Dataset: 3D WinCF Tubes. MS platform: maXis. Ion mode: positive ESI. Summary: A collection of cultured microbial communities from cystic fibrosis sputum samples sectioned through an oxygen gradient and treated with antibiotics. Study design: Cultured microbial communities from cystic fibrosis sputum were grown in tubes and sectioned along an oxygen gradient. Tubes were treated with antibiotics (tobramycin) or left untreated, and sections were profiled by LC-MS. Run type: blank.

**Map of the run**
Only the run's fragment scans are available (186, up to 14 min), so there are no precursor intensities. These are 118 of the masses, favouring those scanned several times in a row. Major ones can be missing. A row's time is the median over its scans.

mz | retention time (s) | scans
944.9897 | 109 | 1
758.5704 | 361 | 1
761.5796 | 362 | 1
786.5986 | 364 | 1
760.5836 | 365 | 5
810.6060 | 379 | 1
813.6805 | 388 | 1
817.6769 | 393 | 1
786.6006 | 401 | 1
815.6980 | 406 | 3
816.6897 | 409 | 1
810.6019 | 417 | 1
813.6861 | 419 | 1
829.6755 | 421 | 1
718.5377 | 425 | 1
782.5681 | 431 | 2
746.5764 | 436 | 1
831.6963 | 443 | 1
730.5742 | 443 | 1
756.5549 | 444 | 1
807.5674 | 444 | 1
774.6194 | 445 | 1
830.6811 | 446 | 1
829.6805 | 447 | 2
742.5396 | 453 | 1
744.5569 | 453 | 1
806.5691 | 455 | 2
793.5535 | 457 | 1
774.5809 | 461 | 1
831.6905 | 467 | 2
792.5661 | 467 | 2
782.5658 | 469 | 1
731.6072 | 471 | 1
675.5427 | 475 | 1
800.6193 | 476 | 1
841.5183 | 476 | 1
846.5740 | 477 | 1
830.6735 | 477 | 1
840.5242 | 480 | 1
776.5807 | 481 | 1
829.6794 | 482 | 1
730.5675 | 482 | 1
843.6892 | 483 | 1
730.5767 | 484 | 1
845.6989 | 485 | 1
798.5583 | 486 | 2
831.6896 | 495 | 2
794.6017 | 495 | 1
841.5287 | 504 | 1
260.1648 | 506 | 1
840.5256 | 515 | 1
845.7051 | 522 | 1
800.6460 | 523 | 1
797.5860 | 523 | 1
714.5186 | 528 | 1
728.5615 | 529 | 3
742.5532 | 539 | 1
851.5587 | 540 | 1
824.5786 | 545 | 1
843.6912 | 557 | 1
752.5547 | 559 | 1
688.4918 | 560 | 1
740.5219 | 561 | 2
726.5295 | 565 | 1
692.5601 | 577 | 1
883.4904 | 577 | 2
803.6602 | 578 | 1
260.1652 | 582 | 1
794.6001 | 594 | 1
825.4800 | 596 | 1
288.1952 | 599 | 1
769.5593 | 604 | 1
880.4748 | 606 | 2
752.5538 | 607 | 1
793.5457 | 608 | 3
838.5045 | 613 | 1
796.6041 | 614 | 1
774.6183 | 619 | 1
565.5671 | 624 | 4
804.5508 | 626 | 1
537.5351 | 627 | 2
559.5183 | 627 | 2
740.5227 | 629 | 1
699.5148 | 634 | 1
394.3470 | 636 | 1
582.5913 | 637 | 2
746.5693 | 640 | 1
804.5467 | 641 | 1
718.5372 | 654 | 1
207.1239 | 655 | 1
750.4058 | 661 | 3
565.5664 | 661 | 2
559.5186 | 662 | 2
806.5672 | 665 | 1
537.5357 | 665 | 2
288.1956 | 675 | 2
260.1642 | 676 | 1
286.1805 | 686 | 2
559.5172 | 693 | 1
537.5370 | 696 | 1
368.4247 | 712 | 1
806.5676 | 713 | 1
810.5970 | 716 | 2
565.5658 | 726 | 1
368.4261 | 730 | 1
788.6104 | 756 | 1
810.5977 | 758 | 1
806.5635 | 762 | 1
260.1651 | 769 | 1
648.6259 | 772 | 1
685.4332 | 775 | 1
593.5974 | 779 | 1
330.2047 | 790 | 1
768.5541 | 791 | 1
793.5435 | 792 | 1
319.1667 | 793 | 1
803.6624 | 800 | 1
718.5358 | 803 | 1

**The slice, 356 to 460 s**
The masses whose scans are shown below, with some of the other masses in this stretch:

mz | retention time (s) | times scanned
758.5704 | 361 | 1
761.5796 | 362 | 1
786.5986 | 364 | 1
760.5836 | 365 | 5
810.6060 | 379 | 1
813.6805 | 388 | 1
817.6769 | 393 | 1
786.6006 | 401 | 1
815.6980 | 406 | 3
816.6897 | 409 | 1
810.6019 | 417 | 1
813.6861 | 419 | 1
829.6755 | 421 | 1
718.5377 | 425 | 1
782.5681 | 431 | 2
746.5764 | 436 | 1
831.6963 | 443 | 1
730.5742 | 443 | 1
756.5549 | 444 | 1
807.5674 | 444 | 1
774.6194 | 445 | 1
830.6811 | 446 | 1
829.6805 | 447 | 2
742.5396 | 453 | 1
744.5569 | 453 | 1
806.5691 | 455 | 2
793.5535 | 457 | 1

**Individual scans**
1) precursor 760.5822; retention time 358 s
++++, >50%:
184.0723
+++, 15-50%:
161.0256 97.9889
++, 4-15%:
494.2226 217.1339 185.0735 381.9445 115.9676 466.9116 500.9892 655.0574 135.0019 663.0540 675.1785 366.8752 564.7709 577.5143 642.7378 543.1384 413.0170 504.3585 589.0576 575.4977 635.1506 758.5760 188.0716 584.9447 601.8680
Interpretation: Level 3: PC 34:1 | C42H82NO8P | [M+H]+. Sum composition; the individual chains are not resolved.
Peak assignments: m/z 188.0716 C11H10NO2+; m/z 575.4977 C37H67O4+; m/z 577.5143 C37H69O4+ loss of C5H14NO4P

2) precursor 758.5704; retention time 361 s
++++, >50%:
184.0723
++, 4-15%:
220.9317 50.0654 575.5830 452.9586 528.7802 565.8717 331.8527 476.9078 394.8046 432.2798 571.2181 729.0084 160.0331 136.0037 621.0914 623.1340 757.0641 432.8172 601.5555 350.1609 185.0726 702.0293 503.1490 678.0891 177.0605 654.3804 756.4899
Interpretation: phosphatidylcholine; PC 34:2; C42H80NO8P; [M+H]+.
Peak assignments: m/z 601.5555 C40H73O3+ loss of C2H8NO5P

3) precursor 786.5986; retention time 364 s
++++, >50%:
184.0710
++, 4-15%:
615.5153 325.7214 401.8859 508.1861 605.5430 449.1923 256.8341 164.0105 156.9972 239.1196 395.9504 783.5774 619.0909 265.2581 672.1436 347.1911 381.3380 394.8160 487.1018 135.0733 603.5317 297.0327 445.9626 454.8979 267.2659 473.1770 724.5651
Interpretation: [M+H]+ of PC 36:2, C44H84NO8P (rule-based lipid annotation).
Peak assignments: m/z 164.0105 C4H7NO4P+; m/z 267.2659 C18H35O+; m/z 603.5317 C39H71O4+ loss of C5H14NO4P

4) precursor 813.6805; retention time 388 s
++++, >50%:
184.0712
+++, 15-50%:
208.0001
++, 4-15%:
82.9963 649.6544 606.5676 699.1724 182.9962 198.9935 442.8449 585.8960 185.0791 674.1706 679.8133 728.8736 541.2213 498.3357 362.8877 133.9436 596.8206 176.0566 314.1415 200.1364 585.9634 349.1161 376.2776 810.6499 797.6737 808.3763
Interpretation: [M+H]+ of SM 42:2;O2, C47H93N2O6P (rule-based lipid annotation).
Peak assignments: m/z 182.9962 C6H4N2O3P+; m/z 208.0001 C5H7NO6P+

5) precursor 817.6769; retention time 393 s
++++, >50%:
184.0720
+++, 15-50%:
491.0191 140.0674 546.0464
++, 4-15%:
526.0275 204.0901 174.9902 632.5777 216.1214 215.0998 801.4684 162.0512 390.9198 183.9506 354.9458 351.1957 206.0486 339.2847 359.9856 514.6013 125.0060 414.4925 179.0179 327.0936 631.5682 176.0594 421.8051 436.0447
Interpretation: Tentative composition C46H94N2O7P+. A better scan would help confirm this.

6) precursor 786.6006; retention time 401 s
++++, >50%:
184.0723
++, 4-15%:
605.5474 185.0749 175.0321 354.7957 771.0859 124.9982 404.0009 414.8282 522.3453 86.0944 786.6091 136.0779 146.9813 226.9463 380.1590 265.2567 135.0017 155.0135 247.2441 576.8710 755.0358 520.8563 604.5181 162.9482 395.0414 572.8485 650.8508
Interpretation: The ion is C44H85NO8P+. Likely class: Glycerophospholipids.
Peak assignments: m/z 124.9982 C2H6O4P+; m/z 380.1590 C19H27NO5P+; m/z 605.5474 C39H73O4+ loss of C5H12NO4P

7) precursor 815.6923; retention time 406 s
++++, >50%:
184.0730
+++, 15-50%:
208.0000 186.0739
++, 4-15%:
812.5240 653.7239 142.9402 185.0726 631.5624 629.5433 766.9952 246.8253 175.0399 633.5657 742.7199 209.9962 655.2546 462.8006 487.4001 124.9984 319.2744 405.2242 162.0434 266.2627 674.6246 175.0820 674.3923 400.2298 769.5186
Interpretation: A weak lead: SM 42:1;O2, C47H95N2O6P, [M+H]+. A better scan would help confirm this.
Peak assignments: m/z 208.0000 C5H7NO6P+; m/z 633.5657 C36H78N2O4P+ loss of C11H18O2

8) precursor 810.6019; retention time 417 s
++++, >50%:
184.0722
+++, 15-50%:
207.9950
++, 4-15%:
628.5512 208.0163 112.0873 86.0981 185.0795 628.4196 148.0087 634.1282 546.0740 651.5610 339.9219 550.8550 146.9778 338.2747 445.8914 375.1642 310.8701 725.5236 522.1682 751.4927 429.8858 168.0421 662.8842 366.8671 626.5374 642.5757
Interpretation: Probably PC 38:4, C46H84NO8P, as [M+H]+.
Peak assignments: m/z 168.0421 C4H11NO4P+; m/z 185.0795 C9H13O4+; m/z 208.0163 C9H7NO3P+; m/z 725.5236 C45H74O5P+

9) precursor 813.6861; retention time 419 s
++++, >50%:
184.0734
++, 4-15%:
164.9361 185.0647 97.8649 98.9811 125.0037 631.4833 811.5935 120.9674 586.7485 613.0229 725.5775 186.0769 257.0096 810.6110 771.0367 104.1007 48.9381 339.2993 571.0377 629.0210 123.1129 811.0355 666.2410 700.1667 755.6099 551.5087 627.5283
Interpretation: SM 42:2;O2, C47H93N2O6P, [M+H]+; sphingomyelin by its class-specific fragments.
Peak assignments: m/z 120.9674 C2H2O4P+; m/z 339.2993 C20H39N2O2+; m/z 631.4833 C34H68N2O6P+ loss of C13H26; m/z 725.5775 C43H82O6P+ loss of C4H12N2; m/z 755.6099 C43H84N2O6P+ loss of C4H10

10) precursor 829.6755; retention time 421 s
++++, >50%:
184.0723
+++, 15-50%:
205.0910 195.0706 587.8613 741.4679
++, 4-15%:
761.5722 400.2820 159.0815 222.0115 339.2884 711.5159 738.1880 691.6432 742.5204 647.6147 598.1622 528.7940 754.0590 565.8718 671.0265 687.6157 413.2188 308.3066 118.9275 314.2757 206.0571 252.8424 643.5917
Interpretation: Tentative composition C47H94N2O7P+. A better scan would help confirm this. Some main peaks are unassigned, so the spectrum may be mixed.

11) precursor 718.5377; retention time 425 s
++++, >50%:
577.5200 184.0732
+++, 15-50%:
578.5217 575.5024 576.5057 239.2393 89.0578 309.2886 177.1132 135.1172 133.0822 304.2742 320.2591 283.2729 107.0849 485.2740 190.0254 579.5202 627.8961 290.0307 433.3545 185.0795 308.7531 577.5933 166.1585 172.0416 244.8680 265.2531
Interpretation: Tentative composition C39H77NO8P+.
Peak assignments: m/z 107.0849 C8H11+; m/z 135.1172 C10H15+; m/z 166.1585 C11H20N+; m/z 190.0254 C6H9NO4P+; m/z 265.2531 C18H33O+; m/z 320.2591 C20H34NO2+; m/z 575.5024 C37H67O4+; m/z 576.5057 C33H71NO4P+ loss of C6H6O4; m/z 577.5200 C37H69O4+ loss of C2H8NO4P

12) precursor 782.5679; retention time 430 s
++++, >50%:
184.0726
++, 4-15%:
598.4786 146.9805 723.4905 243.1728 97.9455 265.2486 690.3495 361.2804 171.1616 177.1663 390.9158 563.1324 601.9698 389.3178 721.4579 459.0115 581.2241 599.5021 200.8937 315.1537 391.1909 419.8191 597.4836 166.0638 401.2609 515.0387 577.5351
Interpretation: Probably PC 36:4, C44H80NO8P, as [M+H]+.
Peak assignments: m/z 166.0638 C12H8N+; m/z 243.1728 C17H23O+; m/z 315.1537 C12H28O7P+; m/z 391.1909 C25H27O4+; m/z 599.5021 C39H67O4+ loss of C5H14NO4P; m/z 723.4905 C41H72O8P+ loss of C3H9N

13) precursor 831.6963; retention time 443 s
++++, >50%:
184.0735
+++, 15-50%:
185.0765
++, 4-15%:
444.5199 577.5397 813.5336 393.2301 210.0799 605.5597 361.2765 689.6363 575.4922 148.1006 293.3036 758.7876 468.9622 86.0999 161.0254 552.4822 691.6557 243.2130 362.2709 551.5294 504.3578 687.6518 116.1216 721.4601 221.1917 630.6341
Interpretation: Likely formula C47H92NO7P ([M+NH4]+, ion C47H96N2O7P+).
Peak assignments: m/z 575.4922 C32H68N2O4P+; m/z 577.5397 C33H74N2O3P+

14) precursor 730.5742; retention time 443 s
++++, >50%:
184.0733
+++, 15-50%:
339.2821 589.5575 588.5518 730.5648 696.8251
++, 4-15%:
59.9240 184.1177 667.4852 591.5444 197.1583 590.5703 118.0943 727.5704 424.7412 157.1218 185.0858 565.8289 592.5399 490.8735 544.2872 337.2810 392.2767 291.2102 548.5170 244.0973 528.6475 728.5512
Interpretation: Tentative composition C41H81NO7P+.

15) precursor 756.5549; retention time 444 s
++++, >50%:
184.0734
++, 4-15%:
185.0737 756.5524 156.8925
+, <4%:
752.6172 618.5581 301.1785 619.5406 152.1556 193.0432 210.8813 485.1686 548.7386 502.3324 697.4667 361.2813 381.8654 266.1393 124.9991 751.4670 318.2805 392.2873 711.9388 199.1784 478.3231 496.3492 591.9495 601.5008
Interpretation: A weak lead: PC 34:3, C42H78NO8P, [M+H]+. A better scan would help confirm this.

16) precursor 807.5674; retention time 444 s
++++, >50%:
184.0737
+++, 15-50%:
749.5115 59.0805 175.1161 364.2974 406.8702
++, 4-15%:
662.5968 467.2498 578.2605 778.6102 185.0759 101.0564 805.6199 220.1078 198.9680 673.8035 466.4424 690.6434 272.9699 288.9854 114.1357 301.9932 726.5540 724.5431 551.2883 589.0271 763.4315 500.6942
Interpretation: Tentative composition C45H80N2O8P+. A better scan would help confirm this.

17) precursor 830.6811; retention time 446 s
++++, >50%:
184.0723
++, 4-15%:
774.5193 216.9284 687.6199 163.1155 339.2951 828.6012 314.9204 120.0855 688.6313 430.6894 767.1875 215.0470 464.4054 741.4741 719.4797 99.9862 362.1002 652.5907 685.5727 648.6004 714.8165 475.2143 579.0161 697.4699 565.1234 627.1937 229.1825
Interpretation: Tentative composition C47H94N2O7P+. The selected precursor is its M+1 isotope peak.

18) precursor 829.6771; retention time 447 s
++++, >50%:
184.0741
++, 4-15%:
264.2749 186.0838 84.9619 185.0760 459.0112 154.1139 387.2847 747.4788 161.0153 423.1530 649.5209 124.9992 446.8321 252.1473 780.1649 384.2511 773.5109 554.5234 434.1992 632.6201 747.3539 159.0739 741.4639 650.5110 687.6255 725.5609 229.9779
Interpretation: Tentative composition C47H94N2O7P+.
Peak assignments: m/z 124.9992 C2H6O4P+; m/z 649.5209 C35H74N2O6P+ loss of C12H20O; m/z 650.5110 C35H73NO7P+ loss of C12H21N

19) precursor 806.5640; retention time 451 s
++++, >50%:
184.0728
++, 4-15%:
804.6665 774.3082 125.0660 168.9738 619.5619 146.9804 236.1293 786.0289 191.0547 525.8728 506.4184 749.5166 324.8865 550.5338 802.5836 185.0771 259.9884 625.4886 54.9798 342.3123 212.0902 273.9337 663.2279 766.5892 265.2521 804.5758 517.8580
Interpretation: Likely formula C46H80NO8P ([M+H]+, ion C46H81NO8P+).
Peak assignments: m/z 212.0902 C10H14NO4+; m/z 236.1293 C13H18NO3+; m/z 265.2521 C18H33O+; m/z 342.3123 C24H40N+; m/z 506.4184 C31H56NO4+; m/z 550.5338 C39H68N+; m/z 619.5619 C40H75O4+ loss of C6H6NO4P

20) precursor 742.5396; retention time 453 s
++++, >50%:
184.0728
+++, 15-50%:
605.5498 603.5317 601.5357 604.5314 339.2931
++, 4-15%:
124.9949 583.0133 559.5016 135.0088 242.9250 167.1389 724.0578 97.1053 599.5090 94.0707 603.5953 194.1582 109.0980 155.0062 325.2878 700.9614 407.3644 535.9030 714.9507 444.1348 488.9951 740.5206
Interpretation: Tentative composition C41H77NO8P+.
Peak assignments: m/z 325.2878 C24H37+; m/z 603.5317 C39H71O4+ loss of C2H6NO4P; m/z 605.5498 C39H73O4+ loss of C2H4NO4P

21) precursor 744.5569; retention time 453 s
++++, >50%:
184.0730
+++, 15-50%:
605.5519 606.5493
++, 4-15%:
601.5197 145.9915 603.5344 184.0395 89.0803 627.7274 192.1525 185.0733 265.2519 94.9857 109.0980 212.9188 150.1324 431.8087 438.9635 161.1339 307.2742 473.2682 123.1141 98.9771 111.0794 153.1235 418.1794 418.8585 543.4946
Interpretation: Tentative composition C41H79NO8P+.
Peak assignments: m/z 111.0794 C7H11O+; m/z 184.0395 C11H6NO2+; m/z 265.2519 C18H33O+; m/z 473.2682 C24H42O7P+; m/z 601.5197 C39H69O4+; m/z 603.5344 C39H71O4+ loss of C2H8NO4P; m/z 605.5519 C39H73O4+ loss of C2H6NO4P

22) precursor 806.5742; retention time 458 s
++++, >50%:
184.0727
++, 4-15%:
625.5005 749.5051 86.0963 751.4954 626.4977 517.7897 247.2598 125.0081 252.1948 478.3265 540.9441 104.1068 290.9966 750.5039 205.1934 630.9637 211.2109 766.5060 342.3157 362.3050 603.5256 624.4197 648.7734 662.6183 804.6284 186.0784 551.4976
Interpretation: A weak lead: PC 38:6, C46H80NO8P, [M+H]+.
Peak assignments: m/z 86.0963 C5H12N+; m/z 104.1068 C5H14NO+; m/z 205.1934 C15H25+; m/z 252.1948 C15H26NO2+; m/z 342.3157 C24H40N+; m/z 362.3050 C23H40NO2+; m/z 478.3265 C24H49NO6P+; m/z 749.5051 C43H74O8P+ loss of C3H7N; m/z 750.5039 C42H73NO8P+ loss of C4H8

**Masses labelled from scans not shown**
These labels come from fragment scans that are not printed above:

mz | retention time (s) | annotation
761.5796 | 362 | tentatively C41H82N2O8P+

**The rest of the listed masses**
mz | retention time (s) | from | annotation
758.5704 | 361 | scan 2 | PC 34:2, C42H80NO8P [M+H]+
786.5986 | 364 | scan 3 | PC 36:2, C44H84NO8P [M+H]+
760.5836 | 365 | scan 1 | PC 34:1, C42H82NO8P [M+H]+
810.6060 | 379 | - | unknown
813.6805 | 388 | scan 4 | SM 42:2;O2, C47H93N2O6P [M+H]+
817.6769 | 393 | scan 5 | tentatively C46H94N2O7P+
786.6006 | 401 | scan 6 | C44H85NO8P+
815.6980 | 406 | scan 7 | tentatively SM 42:1;O2, C47H95N2O6P [M+H]+
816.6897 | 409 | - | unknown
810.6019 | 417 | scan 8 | likely PC 38:4, C46H84NO8P [M+H]+
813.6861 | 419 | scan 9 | SM 42:2;O2, C47H93N2O6P [M+H]+
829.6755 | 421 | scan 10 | tentatively C47H94N2O7P+ (the spectrum may be mixed)
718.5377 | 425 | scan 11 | tentatively C39H77NO8P+
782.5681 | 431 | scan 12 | likely PC 36:4, C44H80NO8P [M+H]+
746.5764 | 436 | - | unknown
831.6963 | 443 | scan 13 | probably C47H92NO7P [M+NH4]+
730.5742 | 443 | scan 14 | tentatively C41H81NO7P+
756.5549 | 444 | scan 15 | tentatively PC 34:3, C42H78NO8P [M+H]+
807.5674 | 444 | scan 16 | tentatively C45H80N2O8P+
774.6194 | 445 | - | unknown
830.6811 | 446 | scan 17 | perhaps an isotope peak of C47H94N2O7P+
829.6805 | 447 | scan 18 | tentatively C47H94N2O7P+
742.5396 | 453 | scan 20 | tentatively C41H77NO8P+
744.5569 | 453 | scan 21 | tentatively C41H79NO8P+
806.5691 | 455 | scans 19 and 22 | tentatively PC 38:6, C46H80NO8P [M+H]+
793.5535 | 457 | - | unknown